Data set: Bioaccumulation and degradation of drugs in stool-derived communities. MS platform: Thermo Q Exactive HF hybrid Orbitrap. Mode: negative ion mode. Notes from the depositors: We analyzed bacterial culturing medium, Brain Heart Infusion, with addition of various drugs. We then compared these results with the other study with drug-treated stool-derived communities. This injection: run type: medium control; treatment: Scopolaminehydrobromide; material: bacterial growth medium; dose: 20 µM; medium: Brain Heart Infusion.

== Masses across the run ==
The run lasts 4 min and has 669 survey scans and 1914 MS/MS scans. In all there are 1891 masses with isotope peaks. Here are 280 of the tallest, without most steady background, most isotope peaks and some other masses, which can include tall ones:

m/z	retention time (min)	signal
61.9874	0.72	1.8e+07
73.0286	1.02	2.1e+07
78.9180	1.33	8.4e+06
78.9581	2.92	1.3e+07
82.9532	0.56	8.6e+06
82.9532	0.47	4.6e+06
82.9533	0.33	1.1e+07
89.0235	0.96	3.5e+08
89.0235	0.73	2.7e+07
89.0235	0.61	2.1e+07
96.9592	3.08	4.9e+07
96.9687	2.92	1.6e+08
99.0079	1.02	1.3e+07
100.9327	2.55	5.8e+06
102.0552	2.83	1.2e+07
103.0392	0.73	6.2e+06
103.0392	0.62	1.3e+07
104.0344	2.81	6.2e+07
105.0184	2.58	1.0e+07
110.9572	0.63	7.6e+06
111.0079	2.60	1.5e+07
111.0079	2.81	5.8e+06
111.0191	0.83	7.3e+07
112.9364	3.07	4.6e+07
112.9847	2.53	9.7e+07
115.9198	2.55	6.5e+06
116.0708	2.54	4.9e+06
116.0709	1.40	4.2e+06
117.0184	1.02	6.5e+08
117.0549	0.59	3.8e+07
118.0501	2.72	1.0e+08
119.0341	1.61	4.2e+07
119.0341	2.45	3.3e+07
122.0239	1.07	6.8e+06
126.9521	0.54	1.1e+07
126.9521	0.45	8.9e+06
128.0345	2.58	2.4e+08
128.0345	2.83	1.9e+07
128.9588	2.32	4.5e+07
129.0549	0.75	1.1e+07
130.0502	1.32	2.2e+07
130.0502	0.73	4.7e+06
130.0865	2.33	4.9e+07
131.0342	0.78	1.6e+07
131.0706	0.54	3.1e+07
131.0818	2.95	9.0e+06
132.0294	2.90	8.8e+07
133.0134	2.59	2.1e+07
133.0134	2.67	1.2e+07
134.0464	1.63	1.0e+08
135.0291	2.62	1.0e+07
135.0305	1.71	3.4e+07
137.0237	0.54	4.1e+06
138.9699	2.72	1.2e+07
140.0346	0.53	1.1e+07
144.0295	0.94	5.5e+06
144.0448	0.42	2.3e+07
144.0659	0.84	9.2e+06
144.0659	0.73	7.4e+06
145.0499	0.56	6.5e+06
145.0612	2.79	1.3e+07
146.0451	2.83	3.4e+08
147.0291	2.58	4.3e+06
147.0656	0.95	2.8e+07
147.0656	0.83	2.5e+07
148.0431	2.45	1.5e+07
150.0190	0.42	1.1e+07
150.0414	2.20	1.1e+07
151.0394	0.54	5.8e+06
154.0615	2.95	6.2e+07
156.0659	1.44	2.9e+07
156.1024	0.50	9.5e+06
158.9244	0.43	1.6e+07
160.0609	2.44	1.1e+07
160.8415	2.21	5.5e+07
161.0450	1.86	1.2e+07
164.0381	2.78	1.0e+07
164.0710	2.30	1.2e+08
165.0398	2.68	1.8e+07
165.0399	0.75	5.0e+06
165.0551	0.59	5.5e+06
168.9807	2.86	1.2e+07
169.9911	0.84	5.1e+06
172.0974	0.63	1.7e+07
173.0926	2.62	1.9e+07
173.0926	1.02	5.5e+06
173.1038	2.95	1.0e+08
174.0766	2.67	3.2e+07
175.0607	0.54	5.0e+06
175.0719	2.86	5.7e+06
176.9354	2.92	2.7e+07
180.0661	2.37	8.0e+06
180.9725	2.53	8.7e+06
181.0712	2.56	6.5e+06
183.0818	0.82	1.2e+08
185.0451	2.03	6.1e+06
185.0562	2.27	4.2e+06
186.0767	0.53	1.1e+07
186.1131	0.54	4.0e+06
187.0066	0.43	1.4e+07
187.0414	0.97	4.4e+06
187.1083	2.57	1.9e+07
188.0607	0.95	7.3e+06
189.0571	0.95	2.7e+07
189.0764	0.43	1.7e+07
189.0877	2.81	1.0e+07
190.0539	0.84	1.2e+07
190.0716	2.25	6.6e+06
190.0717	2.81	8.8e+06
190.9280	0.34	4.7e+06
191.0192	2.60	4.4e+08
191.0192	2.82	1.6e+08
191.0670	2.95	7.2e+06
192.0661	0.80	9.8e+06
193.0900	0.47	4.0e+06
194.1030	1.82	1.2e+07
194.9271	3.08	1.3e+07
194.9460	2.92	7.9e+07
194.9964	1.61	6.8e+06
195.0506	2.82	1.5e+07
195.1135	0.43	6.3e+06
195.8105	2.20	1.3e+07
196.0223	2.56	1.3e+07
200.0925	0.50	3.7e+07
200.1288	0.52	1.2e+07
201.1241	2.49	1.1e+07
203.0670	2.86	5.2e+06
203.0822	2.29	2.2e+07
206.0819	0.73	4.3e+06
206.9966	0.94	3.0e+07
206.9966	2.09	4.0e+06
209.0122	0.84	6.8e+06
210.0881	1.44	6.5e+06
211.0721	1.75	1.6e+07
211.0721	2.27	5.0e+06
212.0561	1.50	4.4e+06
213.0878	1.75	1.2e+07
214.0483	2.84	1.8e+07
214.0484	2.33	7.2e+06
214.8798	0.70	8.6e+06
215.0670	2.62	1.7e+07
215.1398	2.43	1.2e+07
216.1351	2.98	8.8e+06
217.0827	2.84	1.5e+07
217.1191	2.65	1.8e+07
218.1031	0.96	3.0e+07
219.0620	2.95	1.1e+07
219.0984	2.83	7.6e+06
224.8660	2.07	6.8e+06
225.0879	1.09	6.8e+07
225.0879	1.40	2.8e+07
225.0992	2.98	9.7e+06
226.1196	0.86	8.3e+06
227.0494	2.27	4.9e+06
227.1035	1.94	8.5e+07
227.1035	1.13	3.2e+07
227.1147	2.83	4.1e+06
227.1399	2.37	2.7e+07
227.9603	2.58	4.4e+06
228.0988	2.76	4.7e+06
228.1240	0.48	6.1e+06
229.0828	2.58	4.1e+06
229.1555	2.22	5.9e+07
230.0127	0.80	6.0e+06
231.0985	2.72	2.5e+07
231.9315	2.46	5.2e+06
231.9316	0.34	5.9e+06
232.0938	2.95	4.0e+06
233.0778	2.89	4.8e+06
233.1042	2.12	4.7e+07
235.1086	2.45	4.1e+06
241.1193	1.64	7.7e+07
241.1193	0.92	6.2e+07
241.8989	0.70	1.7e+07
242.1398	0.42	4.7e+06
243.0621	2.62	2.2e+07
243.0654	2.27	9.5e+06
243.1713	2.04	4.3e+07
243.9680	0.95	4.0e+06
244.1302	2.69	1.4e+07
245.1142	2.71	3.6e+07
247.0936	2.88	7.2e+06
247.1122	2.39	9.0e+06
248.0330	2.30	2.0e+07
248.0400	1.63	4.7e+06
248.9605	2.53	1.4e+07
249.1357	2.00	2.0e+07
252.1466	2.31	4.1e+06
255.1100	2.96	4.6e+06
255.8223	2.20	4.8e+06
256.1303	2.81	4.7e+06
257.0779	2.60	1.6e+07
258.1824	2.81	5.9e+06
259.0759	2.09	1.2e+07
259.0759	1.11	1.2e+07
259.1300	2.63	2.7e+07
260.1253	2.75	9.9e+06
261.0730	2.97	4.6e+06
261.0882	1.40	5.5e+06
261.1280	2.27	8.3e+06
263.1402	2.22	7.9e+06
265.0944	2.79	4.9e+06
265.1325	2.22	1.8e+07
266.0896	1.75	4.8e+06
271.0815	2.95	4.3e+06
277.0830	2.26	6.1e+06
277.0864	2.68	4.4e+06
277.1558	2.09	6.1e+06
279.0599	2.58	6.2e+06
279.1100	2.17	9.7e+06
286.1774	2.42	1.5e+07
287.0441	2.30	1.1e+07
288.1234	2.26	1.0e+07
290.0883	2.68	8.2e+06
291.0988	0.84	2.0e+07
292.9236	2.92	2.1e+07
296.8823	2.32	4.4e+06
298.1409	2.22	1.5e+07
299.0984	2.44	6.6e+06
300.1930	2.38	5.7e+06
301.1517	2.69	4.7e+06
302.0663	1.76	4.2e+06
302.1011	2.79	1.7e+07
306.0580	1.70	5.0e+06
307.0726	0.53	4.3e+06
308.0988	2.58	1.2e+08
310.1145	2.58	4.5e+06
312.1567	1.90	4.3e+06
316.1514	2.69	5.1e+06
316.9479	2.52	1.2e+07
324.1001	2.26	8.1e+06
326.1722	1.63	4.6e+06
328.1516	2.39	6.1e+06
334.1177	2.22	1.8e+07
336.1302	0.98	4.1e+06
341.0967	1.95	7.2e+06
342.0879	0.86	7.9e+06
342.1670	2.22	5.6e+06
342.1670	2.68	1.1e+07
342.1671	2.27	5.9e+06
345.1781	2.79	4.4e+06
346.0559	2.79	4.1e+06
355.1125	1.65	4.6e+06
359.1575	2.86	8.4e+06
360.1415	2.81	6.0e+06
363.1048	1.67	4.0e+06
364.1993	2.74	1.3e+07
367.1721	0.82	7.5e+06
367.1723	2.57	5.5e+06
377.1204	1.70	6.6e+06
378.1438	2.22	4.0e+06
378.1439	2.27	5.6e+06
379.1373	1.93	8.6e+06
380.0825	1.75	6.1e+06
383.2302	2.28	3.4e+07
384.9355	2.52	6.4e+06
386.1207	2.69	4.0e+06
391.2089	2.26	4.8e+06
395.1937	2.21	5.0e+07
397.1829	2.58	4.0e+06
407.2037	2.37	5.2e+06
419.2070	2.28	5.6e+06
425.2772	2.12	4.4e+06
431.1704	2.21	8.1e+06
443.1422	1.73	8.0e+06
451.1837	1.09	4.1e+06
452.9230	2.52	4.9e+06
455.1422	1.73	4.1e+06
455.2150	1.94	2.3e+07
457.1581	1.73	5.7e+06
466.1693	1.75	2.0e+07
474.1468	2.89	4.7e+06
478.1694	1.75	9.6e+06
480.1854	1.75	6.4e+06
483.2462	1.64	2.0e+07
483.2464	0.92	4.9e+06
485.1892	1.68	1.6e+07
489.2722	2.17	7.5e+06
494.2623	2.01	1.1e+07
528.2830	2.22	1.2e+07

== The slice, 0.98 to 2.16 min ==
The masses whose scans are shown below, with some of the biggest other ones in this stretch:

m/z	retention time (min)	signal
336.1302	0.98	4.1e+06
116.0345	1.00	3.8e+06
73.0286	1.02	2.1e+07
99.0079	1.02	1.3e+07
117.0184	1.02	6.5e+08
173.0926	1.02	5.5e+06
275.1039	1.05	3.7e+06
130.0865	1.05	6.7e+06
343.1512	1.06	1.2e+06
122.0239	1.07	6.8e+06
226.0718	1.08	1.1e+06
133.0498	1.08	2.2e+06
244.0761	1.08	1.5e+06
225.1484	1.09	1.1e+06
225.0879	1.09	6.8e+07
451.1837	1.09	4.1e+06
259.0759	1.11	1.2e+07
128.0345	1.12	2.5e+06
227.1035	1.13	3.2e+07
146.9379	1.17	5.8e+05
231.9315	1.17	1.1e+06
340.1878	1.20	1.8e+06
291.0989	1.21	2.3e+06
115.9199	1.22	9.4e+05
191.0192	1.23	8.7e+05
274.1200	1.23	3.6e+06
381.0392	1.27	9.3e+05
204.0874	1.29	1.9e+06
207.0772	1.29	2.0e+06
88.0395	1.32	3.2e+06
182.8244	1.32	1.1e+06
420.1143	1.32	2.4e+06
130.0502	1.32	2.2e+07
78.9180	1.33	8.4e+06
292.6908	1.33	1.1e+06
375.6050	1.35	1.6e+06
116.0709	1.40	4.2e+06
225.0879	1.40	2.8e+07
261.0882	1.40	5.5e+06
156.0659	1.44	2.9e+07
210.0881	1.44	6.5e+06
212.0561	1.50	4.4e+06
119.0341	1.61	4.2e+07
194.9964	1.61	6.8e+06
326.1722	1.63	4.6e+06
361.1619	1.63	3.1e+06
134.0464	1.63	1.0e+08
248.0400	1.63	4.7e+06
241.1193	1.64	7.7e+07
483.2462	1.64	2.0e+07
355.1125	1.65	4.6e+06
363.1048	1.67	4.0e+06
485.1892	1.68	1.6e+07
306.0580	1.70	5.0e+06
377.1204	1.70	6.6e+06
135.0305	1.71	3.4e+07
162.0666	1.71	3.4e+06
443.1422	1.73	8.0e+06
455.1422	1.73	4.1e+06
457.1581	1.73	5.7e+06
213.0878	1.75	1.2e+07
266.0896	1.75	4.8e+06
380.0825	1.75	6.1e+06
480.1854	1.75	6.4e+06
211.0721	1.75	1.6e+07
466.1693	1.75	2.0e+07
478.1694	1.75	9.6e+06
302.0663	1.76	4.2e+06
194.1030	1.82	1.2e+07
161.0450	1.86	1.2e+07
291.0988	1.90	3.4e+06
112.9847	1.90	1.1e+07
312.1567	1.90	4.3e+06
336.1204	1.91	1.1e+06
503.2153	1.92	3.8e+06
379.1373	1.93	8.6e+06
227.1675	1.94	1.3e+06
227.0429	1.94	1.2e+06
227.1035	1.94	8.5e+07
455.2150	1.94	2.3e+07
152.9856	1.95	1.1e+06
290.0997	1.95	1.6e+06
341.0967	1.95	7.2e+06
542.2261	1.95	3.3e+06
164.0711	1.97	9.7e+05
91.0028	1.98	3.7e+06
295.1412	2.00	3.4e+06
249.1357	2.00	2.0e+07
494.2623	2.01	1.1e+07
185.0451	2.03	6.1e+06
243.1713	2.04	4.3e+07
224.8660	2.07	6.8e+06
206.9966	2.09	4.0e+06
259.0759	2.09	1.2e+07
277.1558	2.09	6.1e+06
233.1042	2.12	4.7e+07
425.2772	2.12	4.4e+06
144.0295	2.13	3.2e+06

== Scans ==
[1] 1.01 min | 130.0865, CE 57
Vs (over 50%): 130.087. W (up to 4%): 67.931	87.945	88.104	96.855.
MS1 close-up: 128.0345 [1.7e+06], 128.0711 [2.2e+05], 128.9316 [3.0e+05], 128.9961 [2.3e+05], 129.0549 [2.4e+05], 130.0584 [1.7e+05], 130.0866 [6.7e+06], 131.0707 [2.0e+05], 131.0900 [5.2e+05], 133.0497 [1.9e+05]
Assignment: Ion formula probably C6H12NO2-.

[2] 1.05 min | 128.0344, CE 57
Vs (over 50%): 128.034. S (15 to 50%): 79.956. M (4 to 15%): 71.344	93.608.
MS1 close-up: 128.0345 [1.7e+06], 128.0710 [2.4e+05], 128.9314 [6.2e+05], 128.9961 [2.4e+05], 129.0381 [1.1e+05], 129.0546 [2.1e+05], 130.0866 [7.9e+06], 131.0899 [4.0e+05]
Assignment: Ion formula C5H6NO3-; adduct and structure open. This scan alone may not settle the call.

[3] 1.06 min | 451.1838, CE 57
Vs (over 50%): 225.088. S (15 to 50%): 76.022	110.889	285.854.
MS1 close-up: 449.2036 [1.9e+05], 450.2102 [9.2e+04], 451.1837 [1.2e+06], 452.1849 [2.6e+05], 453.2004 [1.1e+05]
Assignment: Ion formula C20H27N4O8-; adduct and structure open. This ion alone may not settle the call. Some main peaks are unassigned, so the spectrum may be mixed.

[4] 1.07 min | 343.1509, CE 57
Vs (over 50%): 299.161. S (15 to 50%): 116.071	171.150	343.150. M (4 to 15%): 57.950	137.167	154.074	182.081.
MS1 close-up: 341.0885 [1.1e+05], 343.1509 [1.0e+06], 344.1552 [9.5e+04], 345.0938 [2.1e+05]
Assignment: Ion formula probably C15H23N2O7-. (p = 0.71).
Fragment ions: 343.150 = C15H23N2O7- (precursor); 299.161 = C14H23N2O5- (loss of CO2); 182.081 = C9H12NO3- (loss of C6H11NO4); 171.150 = C9H19N2O- (loss of C6H4O6); 116.071 = C5H10NO2-

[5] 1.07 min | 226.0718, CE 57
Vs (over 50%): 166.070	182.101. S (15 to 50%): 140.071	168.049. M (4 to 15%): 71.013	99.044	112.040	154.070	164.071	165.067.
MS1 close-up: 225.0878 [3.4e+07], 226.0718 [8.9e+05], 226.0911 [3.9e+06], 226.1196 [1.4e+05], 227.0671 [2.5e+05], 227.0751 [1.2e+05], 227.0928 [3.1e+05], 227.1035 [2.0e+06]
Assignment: Ion formula C10H12NO5-; adduct and structure open. This ion alone may not settle the call. The spectrum may be mixed.

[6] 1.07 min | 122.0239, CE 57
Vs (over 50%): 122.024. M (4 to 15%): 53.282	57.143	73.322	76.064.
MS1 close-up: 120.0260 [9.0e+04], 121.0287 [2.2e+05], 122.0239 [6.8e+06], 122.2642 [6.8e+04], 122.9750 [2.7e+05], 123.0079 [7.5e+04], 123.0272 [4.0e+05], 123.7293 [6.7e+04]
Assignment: Ion formula probably C6H4NO2-. This scan alone may not settle the call.

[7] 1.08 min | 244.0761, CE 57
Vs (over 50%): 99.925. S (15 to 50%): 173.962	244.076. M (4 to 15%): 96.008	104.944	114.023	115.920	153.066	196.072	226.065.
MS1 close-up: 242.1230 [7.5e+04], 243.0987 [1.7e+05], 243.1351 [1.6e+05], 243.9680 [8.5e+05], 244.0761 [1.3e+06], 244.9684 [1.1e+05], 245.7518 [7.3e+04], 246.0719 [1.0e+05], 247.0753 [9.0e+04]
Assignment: Likely formula C9H15N3O3S ([M-H]-, ion C9H14N3O3S-). Some main peaks are unassigned, so the spectrum may be mixed.

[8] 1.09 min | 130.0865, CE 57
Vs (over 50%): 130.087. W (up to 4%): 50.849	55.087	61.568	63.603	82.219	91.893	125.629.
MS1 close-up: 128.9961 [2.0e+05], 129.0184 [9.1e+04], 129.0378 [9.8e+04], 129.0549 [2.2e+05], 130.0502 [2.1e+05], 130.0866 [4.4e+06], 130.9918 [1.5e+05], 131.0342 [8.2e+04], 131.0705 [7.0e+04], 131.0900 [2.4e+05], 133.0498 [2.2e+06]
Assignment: Ion formula C6H12NO2-; adduct and structure open. This scan alone may not settle the call.

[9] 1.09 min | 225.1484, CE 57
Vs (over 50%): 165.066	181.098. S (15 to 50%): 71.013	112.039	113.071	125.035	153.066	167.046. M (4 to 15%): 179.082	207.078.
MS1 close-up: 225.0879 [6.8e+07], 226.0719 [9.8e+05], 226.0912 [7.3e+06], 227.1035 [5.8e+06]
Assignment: Formula: undetermined. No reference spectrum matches. The spectrum may be mixed.

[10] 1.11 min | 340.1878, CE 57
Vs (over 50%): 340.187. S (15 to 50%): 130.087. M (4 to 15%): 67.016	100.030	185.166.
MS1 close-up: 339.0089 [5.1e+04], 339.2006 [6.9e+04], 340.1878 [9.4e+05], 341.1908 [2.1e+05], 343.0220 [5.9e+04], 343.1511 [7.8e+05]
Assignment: Likely formula C16H27N3O5 ([M-H]-, ion C16H26N3O5-). This scan alone may not settle the call. (p = 0.88).
Fragment ions: 340.187 = C16H26N3O5- (precursor); 185.166 = C10H21N2O- (loss of C6H5NO4); 130.087 = C6H12NO2-
Chance of each structure for C16H27N3O5 [M-H]-: CCC(C)C(NC(=O)C1CCC(=O)N1)C(=O)NC(C(=O)O)C(C)C (in silico): 10%; CC(C)CC(NC(=O)C1CCC(=O)N1)C(=O)NC(C(=O)O)C(C)C (in silico): 3%; something else: 87%

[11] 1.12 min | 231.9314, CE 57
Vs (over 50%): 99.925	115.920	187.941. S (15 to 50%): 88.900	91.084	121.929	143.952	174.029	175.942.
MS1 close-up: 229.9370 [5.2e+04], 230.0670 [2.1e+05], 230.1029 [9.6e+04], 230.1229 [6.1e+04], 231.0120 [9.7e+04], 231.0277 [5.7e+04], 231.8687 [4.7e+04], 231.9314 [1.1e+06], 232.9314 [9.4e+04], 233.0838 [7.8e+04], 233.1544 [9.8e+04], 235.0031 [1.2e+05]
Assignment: Likely inorganic or metal-containing ion. (p = 0.80)

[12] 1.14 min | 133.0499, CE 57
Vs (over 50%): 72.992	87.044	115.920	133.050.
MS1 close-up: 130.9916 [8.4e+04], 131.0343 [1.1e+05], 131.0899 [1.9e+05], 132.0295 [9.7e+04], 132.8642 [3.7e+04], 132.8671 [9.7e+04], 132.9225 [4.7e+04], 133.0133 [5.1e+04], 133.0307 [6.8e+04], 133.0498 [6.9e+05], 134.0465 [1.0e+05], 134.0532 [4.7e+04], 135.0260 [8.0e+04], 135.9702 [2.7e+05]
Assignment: Ion formula probably C5H9O4-. (p = 0.88).
Fragment ions: 133.050 = C5H9O4- (precursor); 87.044 = C4H7O2- (loss of CH2O2); 72.992 = C2HO3- (loss of C3H8O)

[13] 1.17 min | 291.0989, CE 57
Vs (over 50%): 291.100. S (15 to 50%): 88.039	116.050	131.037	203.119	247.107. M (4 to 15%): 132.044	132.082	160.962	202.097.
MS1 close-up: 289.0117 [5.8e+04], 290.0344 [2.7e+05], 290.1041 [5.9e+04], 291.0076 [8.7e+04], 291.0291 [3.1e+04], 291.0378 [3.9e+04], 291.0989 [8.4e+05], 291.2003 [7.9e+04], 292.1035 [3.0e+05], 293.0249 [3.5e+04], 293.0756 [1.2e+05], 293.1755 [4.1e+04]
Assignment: Mass differences fit CO2 to 247.107. Tentative formulas, best first: C14H15N2O5-, score 0.85. If right, neutral C14H16N2O5, [M-H]-. If C14H15N2O5-: assigned product ions: 247.107 C13H15N2O3-, 203.119 C12H15N2O-, 132.082 C9H10N-, 132.044 C8H6NO-, 116.050 C8H6N-, 88.039 C3H6NO2-. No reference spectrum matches.

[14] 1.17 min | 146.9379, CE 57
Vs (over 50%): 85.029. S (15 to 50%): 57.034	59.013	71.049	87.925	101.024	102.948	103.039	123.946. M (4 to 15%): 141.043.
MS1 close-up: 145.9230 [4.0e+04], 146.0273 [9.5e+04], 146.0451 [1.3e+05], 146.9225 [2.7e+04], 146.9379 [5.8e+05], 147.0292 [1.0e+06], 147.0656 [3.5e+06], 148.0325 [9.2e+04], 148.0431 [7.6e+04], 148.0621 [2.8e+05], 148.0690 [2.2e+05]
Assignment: Formula: undetermined. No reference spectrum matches. The spectrum may be mixed.

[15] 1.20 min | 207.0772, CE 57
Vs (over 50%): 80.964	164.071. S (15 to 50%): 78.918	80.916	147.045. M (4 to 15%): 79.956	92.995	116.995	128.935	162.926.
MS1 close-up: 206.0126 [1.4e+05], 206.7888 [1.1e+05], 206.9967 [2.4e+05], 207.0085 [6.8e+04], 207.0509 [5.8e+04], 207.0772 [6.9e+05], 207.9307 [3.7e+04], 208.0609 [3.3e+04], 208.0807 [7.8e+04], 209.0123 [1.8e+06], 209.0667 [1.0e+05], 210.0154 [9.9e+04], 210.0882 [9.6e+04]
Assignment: [M-H]- of C10H12N2O3, probably N-carbamoylphenylalanine, NC(=O)NC(Cc1ccccc1)C(=O)O.

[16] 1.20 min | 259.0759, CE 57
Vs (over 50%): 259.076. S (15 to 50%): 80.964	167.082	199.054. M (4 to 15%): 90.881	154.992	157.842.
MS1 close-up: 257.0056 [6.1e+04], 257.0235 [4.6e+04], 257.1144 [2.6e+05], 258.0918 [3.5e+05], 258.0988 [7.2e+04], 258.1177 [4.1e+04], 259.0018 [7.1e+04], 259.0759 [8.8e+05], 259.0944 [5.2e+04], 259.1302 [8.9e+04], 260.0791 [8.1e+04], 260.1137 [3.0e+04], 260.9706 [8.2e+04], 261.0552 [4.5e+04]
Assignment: Ion formula C10H15N2O4S-; adduct and structure open. This scan alone may not settle the call. (p = 0.96).
Fragment ions: 259.076 = C10H15N2O4S- (precursor); 199.054 = C8H11N2O2S- (loss of C2H4O2); 167.082 = C8H11N2O2- (loss of C2H4O2S); 154.992 = C5H3N2O2S- (loss of C5H12O2); 80.964 = HO3S- (loss of C10H14N2O)

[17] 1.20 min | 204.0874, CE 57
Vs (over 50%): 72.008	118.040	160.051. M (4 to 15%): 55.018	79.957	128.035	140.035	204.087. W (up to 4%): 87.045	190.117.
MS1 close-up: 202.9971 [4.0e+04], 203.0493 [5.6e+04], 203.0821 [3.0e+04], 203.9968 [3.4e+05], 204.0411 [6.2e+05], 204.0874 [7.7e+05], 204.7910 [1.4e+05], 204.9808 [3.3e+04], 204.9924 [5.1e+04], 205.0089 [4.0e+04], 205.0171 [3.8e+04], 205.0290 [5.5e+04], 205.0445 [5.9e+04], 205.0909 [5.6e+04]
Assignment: Ion formula C8H14NO5-; adduct and structure open. Some main peaks are unassigned, so the spectrum may be mixed. The spectrum may be mixed.

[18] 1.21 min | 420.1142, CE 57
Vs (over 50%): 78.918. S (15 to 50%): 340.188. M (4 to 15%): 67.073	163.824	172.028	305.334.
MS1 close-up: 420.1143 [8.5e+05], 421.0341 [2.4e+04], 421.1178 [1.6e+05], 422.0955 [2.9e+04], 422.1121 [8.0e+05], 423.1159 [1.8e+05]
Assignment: Ion formula probably C17H23BrN7O-. This scan alone may not settle the call. (p = 0.80).
Fragment ions: 340.188 = C17H22N7O- (loss of HBr); 78.918 = Br-

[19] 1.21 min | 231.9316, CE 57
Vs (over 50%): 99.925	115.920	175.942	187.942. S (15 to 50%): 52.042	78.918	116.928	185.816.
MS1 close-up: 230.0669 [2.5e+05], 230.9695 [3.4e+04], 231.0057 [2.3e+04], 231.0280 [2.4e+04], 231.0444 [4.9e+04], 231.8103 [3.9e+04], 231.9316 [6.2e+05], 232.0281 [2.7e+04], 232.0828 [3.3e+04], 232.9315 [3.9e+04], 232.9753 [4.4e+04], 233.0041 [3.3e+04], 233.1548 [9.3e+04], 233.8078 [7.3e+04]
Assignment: Likely inorganic or metal-containing ion. (p = 0.80)

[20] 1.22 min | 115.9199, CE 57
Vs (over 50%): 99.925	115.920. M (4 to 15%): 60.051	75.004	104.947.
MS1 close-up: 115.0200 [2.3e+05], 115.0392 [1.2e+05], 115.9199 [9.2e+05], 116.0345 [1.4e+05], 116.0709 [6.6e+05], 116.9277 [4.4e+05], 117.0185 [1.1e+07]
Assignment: Likely inorganic or metal-containing ion. (p = 0.65)

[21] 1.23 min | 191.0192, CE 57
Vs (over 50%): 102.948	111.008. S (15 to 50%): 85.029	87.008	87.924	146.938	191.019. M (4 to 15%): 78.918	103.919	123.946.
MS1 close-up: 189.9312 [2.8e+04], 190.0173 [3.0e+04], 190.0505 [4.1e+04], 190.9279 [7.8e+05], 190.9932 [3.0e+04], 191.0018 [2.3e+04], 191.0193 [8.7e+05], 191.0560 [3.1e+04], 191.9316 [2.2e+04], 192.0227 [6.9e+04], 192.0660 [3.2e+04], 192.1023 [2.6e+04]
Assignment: [M-H]- of C6H8O7, probably Citric acid, O=C(O)CC(O)(CC(=O)O)C(=O)O. Some main peaks are unassigned, so the spectrum may be mixed. The spectrum may be mixed.

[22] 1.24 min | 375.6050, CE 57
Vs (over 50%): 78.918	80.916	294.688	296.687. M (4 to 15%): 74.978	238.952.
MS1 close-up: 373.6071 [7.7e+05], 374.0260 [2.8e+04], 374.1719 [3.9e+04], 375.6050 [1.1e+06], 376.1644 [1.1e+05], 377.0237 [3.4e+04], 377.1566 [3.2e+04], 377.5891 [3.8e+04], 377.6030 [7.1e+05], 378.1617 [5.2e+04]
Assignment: Likely inorganic or metal-containing ion. (p = 0.80)

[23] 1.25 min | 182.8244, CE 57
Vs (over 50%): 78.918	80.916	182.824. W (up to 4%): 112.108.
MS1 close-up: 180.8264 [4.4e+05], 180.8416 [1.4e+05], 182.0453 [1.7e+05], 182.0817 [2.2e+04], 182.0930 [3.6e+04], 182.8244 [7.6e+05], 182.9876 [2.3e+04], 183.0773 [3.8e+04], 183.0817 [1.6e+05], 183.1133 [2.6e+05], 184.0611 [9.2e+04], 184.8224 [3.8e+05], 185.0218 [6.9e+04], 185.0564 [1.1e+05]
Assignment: Likely inorganic or metal-containing ion. This scan alone may not settle the call. (p = 0.78)

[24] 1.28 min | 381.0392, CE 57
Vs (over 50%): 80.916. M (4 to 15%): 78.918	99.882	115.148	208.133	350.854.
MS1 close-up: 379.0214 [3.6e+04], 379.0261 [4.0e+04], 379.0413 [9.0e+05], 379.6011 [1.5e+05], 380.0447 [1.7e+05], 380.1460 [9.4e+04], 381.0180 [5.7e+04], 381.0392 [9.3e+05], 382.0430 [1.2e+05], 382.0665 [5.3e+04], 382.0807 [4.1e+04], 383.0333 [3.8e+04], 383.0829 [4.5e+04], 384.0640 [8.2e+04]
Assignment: Likely inorganic or metal-containing ion. (p = 0.65)

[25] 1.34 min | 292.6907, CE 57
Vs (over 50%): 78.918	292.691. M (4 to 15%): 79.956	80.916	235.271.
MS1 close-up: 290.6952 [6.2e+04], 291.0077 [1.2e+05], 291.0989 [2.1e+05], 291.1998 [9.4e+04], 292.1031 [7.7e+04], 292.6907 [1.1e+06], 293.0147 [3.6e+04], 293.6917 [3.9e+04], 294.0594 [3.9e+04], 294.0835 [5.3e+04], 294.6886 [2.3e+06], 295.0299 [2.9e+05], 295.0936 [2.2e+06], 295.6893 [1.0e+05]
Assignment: Likely inorganic or metal-containing ion. (p = 0.65)

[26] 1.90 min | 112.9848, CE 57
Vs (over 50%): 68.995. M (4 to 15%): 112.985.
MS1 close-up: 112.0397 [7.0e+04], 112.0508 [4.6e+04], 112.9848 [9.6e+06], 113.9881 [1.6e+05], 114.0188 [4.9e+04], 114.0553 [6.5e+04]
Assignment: [M-H]- of C2HF3O2, probably Trifluoroacetic acid, O=C(O)C(F)(F)F. (p = 0.77). Likely class: Carboxylic acids and derivatives. This scan alone may not settle the call.
Fragment ions: 112.985 = C2F3O2- (precursor); 68.995 = CF3- (loss of CO2)
Chance of each structure for C2HF3O2 [M-H]-: Trifluoroacetic acid, O=C(O)C(F)(F)F: 77%; something else: 23%

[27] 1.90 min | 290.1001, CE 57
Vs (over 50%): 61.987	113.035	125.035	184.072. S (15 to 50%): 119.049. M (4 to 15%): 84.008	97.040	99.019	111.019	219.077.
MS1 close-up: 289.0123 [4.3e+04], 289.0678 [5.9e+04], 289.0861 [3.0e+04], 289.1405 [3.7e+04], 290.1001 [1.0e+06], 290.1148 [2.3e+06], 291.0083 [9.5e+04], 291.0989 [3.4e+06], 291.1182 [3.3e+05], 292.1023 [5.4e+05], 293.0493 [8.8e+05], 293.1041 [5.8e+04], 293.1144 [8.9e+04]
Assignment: Tentative formulas, best first: C10H16N3O7-, score 0.22. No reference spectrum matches. The spectrum may be mixed.

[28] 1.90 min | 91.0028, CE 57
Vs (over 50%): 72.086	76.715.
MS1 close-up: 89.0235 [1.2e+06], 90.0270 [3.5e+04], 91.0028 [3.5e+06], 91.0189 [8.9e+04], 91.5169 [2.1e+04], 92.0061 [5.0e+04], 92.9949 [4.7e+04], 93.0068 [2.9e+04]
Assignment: Likely inorganic or metal-containing ion. This scan alone may not settle the call. (p = 0.76)

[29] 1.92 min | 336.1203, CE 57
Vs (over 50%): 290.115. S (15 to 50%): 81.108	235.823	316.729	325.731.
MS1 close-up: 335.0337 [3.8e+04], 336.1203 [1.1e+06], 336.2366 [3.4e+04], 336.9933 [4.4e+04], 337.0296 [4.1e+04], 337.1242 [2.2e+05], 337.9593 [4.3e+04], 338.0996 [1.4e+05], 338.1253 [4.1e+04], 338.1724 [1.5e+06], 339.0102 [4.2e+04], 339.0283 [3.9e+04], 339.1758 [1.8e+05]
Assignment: Ion formula probably C15H18N3O6-. This scan alone may not settle the call. Some main peaks are unassigned, so the spectrum may be mixed.

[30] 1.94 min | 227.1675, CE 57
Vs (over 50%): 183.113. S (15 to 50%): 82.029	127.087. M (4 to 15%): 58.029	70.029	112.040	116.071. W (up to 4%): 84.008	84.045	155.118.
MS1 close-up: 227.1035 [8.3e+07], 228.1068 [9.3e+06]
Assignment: Formula: undetermined. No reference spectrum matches. The spectrum may be mixed.

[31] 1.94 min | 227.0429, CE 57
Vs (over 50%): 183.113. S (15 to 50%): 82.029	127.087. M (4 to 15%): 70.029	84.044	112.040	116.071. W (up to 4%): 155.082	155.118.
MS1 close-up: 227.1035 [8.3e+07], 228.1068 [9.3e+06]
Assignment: Ion formula probably C7H7N4O5-. This ion alone may not settle the call. The spectrum may be mixed.

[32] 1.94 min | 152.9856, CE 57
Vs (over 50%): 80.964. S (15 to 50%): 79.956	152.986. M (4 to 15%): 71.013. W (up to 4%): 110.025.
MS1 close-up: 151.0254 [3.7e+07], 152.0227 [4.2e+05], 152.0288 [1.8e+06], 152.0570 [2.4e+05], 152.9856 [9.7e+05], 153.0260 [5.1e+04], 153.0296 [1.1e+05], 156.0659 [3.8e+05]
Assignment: [M-H]- of C3H6O5S; best candidate, uncertain: 3-Sulfopropanoic acid, O=C(O)CCS(=O)(=O)O. (p = 0.58). Likely class: Organic sulfonic acids and derivatives.
Fragment ions: 152.986 = C3H5O5S- (precursor); 80.964 = HO3S- (loss of C3H4O2); 71.013 = C3H3O2- (loss of H2O3S)
Chance of each structure for C3H6O5S [M-H]-: 3-Sulfopropanoic acid, O=C(O)CCS(=O)(=O)O: 58%; 3-hydroxy-2-oxopropane-1-sulfonic acid, O=C(CO)CS(=O)(=O)O: 5%; something else: 37%

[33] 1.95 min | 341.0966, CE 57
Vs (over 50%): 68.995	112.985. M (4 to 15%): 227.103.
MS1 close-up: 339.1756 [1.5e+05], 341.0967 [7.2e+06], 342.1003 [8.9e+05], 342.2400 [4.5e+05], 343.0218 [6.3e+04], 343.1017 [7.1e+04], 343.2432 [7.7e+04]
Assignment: [M+CF3COO]- of C10H16N2O4; a weak lead is Pyroglutamylvaline, CC(C)C(NC(=O)C1CCC(=O)N1)C(=O)O or something close to it. (p = 0.57). Likely class: Carboxylic acids and derivatives. This ion alone may not settle the call.
Fragment ions: 112.985 = C2F3O2-; 68.995 = CF3-

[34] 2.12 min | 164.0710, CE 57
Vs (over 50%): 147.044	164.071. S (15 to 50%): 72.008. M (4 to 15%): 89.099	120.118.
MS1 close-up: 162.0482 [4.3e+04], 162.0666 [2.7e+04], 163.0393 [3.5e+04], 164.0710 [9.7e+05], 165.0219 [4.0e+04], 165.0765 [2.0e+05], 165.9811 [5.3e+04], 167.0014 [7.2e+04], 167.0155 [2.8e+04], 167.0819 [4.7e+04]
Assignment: Likely formula C9H11NO2 ([M-H]-, ion C9H10NO2-). (p = 0.98).
Fragment ions: 164.071 = C9H10NO2- (precursor); 147.044 = C9H7O2- (loss of NH3); 72.008 = C2H2NO2- (loss of C7H8)
Chance of each structure for C9H11NO2 [M-H]-: Phenylalanine, NC(Cc1ccccc1)C(=O)O: 41%; something else: 59%

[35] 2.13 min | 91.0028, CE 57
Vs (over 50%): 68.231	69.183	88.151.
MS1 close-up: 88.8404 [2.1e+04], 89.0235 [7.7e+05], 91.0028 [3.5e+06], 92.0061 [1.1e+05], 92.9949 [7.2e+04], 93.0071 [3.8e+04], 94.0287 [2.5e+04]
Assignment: Likely inorganic or metal-containing ion. This scan alone may not settle the call. (p = 0.78)

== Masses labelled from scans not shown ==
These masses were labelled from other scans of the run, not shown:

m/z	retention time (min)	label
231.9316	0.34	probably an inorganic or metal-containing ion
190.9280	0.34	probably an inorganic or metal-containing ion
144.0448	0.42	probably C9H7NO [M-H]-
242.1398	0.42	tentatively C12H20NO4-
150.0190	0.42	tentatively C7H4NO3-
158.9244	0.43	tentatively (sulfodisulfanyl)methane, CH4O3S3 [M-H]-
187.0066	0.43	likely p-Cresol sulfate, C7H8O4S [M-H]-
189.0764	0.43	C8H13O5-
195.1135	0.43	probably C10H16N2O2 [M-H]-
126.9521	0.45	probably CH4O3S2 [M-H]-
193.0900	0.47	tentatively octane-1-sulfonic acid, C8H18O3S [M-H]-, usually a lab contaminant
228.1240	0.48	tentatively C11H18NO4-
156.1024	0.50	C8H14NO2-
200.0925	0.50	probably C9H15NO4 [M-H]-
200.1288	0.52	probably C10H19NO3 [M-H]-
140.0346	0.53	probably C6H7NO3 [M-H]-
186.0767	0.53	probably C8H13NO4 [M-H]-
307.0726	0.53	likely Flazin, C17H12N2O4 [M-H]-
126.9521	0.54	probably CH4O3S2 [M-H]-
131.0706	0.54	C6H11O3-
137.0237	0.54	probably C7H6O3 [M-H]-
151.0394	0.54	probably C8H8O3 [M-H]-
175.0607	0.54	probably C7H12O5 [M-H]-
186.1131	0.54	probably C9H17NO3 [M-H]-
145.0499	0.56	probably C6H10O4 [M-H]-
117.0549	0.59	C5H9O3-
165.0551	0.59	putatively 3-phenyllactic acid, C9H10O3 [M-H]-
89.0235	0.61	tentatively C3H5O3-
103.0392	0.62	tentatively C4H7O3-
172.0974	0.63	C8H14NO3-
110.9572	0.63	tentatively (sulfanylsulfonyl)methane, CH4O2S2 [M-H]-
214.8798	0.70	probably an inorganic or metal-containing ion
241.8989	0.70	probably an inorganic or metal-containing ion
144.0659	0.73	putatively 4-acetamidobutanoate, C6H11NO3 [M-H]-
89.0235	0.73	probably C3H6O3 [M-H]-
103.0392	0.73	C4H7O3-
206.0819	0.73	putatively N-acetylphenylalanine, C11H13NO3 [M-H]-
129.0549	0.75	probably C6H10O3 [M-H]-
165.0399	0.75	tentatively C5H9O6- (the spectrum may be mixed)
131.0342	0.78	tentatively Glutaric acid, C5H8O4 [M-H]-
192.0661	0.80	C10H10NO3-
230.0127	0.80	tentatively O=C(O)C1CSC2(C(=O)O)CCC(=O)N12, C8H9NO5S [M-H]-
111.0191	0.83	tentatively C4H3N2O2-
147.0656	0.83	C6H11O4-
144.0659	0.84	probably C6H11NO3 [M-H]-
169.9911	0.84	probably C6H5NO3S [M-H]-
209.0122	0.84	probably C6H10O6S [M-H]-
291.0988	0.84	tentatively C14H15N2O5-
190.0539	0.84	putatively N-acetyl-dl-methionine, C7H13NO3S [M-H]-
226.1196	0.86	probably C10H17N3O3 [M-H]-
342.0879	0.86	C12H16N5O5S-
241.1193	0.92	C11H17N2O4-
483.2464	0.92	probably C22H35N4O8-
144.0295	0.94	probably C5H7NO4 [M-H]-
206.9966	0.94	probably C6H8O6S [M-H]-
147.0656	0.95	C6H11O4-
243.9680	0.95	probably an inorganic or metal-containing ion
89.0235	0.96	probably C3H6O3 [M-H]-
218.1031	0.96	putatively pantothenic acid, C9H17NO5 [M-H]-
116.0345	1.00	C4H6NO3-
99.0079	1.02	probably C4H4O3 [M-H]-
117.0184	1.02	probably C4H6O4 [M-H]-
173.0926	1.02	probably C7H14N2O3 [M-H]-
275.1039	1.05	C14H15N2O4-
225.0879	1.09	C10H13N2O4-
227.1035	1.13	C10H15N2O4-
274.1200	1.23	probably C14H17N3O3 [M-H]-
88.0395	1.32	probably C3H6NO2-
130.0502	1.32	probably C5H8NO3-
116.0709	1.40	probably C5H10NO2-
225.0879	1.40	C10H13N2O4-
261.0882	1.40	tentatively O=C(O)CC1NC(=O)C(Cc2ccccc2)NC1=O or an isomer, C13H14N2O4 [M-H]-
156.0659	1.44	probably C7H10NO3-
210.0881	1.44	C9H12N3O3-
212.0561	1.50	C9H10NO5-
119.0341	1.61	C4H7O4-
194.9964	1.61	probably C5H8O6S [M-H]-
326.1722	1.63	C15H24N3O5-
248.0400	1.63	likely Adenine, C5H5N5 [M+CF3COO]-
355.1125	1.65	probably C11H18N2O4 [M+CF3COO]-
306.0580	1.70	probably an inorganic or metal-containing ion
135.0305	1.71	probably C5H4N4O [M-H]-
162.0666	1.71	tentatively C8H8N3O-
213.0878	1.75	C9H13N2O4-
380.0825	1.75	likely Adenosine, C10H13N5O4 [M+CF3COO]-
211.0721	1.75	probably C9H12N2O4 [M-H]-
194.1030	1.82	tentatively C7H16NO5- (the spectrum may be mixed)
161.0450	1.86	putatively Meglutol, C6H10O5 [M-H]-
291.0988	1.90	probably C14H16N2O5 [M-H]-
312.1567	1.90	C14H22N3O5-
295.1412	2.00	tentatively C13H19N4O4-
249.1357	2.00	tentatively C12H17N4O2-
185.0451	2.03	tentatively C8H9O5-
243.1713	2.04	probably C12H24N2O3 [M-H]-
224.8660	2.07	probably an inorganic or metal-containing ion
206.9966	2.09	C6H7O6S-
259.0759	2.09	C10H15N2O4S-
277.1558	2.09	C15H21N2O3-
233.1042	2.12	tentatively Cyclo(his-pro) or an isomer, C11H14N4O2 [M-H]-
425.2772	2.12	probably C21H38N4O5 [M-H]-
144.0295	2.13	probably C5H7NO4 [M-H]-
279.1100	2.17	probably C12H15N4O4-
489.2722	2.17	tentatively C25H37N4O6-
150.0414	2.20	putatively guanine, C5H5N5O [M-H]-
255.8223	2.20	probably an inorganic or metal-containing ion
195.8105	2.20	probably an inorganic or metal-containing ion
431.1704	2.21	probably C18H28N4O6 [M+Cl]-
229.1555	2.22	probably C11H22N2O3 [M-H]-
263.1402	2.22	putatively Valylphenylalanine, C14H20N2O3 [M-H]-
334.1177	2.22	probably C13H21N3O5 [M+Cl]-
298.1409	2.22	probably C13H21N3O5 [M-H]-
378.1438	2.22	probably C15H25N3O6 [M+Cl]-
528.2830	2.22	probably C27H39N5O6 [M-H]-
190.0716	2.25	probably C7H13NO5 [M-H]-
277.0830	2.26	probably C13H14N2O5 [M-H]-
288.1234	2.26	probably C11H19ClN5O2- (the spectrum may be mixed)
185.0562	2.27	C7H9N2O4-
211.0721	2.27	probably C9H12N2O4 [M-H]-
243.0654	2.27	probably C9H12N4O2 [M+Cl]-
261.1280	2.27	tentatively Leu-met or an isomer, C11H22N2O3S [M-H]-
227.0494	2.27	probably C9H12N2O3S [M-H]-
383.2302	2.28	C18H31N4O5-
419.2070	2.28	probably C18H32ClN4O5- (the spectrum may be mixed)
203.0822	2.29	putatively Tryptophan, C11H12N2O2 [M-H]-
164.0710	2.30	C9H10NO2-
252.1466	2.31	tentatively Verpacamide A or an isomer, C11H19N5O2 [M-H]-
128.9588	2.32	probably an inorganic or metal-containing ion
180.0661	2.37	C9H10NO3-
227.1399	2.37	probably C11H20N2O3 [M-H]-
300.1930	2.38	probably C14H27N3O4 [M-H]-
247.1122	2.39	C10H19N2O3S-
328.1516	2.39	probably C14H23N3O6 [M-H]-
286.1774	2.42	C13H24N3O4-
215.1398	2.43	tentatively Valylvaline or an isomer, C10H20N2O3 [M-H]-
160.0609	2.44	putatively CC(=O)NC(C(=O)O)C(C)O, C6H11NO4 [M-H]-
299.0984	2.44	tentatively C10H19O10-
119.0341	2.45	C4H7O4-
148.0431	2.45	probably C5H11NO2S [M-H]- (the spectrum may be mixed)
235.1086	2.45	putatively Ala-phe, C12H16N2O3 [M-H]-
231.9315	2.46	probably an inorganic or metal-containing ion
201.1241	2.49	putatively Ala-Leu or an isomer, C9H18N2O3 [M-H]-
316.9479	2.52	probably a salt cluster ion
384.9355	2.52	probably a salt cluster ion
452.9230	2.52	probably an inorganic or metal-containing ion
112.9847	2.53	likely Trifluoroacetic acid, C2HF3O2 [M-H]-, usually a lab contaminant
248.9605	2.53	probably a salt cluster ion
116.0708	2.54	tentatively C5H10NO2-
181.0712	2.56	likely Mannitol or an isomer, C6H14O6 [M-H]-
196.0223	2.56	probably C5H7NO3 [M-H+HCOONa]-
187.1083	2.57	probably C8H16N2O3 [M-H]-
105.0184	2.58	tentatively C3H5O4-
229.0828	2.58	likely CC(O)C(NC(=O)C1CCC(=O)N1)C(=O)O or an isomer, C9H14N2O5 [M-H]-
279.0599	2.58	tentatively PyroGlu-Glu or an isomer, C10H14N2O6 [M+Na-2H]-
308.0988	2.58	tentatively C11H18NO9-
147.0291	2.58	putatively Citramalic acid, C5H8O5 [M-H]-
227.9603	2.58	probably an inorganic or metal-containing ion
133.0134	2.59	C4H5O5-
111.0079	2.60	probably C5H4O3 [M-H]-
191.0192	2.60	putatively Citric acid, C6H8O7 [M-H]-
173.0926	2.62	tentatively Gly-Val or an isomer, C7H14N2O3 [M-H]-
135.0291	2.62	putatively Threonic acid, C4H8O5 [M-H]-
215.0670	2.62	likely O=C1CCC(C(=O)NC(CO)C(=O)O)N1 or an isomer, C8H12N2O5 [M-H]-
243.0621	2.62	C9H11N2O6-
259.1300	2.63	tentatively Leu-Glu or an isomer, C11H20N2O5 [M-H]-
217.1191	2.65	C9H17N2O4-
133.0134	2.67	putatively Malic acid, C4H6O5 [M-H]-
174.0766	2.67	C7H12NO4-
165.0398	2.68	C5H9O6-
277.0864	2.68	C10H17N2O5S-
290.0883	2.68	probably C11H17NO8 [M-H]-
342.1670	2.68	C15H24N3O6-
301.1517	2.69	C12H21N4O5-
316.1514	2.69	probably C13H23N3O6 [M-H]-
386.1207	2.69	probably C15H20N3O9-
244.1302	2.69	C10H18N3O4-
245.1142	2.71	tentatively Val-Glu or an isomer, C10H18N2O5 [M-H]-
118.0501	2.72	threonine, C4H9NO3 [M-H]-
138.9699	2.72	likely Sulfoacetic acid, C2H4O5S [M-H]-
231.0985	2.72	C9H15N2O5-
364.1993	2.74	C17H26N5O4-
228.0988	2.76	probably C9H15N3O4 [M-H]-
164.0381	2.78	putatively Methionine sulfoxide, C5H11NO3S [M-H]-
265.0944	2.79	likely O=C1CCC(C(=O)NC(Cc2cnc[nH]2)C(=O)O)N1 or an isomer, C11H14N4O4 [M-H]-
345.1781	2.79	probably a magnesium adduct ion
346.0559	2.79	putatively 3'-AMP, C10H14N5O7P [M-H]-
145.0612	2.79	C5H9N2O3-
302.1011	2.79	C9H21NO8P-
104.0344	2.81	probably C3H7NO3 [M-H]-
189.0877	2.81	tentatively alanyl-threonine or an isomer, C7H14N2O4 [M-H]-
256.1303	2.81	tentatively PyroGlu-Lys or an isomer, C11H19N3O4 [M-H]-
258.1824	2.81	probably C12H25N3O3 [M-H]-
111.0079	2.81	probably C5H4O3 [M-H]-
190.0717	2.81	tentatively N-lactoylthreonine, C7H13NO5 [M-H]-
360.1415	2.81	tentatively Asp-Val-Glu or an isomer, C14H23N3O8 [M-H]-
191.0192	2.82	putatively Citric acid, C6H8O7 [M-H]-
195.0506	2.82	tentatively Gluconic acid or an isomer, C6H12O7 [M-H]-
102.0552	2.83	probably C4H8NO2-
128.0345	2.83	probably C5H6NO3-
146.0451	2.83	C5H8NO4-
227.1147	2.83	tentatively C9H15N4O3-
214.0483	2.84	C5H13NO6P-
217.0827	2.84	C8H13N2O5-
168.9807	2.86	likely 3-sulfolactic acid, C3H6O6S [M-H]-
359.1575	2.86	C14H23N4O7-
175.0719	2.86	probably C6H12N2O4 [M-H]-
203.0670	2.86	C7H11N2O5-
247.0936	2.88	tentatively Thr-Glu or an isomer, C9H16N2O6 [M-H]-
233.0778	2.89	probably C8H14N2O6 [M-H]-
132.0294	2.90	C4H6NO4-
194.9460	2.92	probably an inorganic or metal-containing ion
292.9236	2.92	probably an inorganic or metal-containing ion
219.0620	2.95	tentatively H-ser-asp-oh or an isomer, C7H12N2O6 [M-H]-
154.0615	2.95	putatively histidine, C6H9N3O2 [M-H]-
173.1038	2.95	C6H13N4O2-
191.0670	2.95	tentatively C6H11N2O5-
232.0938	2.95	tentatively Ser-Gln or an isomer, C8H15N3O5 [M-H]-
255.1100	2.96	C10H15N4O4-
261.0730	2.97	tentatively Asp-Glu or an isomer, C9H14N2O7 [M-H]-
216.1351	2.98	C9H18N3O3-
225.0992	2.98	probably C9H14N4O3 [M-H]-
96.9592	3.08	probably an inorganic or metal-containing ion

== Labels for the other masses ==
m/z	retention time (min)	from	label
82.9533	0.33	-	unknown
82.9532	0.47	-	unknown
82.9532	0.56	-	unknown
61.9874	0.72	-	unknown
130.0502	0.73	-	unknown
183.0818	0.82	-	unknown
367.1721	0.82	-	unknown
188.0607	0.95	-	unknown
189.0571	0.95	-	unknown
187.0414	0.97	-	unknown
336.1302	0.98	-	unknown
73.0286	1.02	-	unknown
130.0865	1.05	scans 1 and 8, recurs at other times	tentatively C6H12NO2- (perhaps background, or a peak's tail)
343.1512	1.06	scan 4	tentatively C15H23N2O7-
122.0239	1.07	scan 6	tentatively C6H4NO2-
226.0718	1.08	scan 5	probably C10H12NO5- (the spectrum may be mixed)
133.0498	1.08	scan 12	tentatively C5H9O4-
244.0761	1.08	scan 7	probably C9H15N3O3S [M-H]- (the spectrum may be mixed)
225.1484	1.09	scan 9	unknown
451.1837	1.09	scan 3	probably C20H27N4O8- (the spectrum may be mixed)
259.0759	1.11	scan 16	probably C10H15N2O4S-
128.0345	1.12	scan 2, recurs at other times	probably C5H6NO3- (perhaps background, or a peak's tail)
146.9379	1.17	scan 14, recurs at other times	unknown (perhaps background, or a peak's tail)
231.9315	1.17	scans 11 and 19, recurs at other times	probably an inorganic or metal-containing ion (perhaps background, or a peak's tail)
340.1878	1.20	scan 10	probably C16H27N3O5 [M-H]-
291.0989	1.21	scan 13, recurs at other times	unknown (perhaps background, or a peak's tail)
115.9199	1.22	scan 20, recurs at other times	probably an inorganic or metal-containing ion (perhaps background, or a peak's tail)
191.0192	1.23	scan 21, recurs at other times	likely Citric acid, C6H8O7 [M-H]- (the spectrum may be mixed) (perhaps background, or a peak's tail)
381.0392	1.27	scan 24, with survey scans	probably an isotope peak of 379.0413
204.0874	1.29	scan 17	probably C8H14NO5- (the spectrum may be mixed)
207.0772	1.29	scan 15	likely N-carbamoylphenylalanine, C10H12N2O3 [M-H]-
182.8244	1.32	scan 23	probably an inorganic or metal-containing ion
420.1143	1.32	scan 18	tentatively C17H23BrN7O-
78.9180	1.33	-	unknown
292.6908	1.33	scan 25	probably an inorganic or metal-containing ion
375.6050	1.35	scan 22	probably an inorganic or metal-containing ion
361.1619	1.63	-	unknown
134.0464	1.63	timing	probably [M-H]- of the molecule that gives 248.0400 (likely Adenine)
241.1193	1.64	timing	probably [M-H]- of the molecule that gives 355.1125 (C11H18N2O4)
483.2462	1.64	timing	probably [2M-H]- of the molecule that gives 355.1125 (C11H18N2O4)
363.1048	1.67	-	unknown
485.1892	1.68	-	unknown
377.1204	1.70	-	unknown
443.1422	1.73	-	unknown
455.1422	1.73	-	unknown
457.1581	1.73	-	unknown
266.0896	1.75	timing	probably [M-H]- of the molecule that gives 380.0825 (likely Adenosine)
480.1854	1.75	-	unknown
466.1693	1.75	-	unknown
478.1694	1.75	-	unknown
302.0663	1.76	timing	probably [M+Cl]- of the molecule that gives 380.0825 (likely Adenosine)
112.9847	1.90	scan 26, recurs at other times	likely Trifluoroacetic acid, C2HF3O2 [M-H]-, usually a lab contaminant (perhaps background, or a peak's tail)
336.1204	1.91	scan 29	tentatively C15H18N3O6- (the spectrum may be mixed)
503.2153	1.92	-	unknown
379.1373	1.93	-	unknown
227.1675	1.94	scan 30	unknown
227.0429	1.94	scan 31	tentatively C7H7N4O5- (the spectrum may be mixed)
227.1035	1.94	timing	probably [M-H]- of the molecule that gives 341.0967 (tentatively Pyroglutamylvaline or an isomer)
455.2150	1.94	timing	probably [2M-H]- of the molecule that gives 341.0967 (tentatively Pyroglutamylvaline or an isomer)
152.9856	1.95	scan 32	tentatively 3-Sulfopropanoic acid, C3H6O5S [M-H]-
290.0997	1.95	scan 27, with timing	probably [M+NO3]- of the molecule that gives 341.0967 (tentatively Pyroglutamylvaline or an isomer)
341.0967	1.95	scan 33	tentatively Pyroglutamylvaline or an isomer, C10H16N2O4 [M+CF3COO]-
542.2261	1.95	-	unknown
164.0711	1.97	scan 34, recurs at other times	probably C9H11NO2 [M-H]- (perhaps background, or a peak's tail)
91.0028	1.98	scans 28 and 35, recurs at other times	probably an inorganic or metal-containing ion (perhaps background, or a peak's tail)
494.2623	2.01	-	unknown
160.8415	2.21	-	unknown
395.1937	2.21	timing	probably [M-H]- of the molecule that gives 431.1704 (C18H28N4O6)
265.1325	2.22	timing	probably [M+Cl]- of the molecule that gives 229.1555 (C11H22N2O3)
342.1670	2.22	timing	probably [M-H]- of the molecule that gives 378.1438 (C15H25N3O6)
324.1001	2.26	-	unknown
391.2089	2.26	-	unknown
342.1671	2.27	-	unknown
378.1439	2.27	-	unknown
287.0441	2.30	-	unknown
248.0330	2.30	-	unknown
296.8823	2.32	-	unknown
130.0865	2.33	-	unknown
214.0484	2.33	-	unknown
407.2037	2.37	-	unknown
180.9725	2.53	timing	probably [M-H+HCOONa]- of the molecule that gives 112.9847 (likely Trifluoroacetic acid), usually a lab contaminant
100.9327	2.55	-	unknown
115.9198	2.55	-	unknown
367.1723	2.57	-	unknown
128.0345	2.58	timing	probably [M-H]- of the molecule that gives 196.0223 (C5H7NO3)
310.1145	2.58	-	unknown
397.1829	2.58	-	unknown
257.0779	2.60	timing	probably [M-H]- of the molecule that gives 279.0599 (tentatively PyroGlu-Glu or an isomer)
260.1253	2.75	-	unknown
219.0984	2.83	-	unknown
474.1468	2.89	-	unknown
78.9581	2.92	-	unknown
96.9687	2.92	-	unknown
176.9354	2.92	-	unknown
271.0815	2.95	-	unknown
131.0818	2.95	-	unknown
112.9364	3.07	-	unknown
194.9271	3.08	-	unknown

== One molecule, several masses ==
- At 1.63 min, 2 masses probably come from one molecule, likely Adenine (C5H5N5): 248.0400 [M+CF3COO]- and 134.0464 [M-H]-.
- At 1.65 min, 3 masses probably come from one molecule, C11H18N2O4: 355.1125 [M+CF3COO]-, 241.1193 [M-H]- and 483.2462 [2M-H]-.
- At 1.75 min, 3 masses probably come from one molecule, likely Adenosine (C10H13N5O4): 380.0825 [M+CF3COO]-, 266.0896 [M-H]- and 302.0663 [M+Cl]-.
- At 1.95 min, 4 masses probably come from one molecule, tentatively Pyroglutamylvaline or an isomer (C10H16N2O4): 341.0967 [M+CF3COO]-, 227.1035 [M-H]-, 290.0997 [M+NO3]- and 455.2150 [2M-H]-.
- At 2.21 min, 2 masses probably come from one molecule, C18H28N4O6: 431.1704 [M+Cl]- and 395.1937 [M-H]-.
- At 2.22 min, 2 masses probably come from one molecule, C11H22N2O3: 229.1555 [M-H]- and 265.1325 [M+Cl]-.
- At 2.22 min, 2 masses probably come from one molecule, C15H25N3O6: 378.1438 [M+Cl]- and 342.1670 [M-H]-.
- At 2.53 min, 2 masses probably come from one molecule, likely Trifluoroacetic acid (C2HF3O2), usually a lab contaminant: 112.9847 [M-H]- and 180.9725 [M-H+HCOONa]-.
- At 2.56 min, 2 masses probably come from one molecule, C5H7NO3: 196.0223 [M-H+HCOONa]- and 128.0345 [M-H]-.
- At 2.58 min, 2 masses probably come from one molecule, tentatively PyroGlu-Glu or an isomer (C10H14N2O6): 279.0599 [M+Na-2H]- and 257.0779 [M-H]-.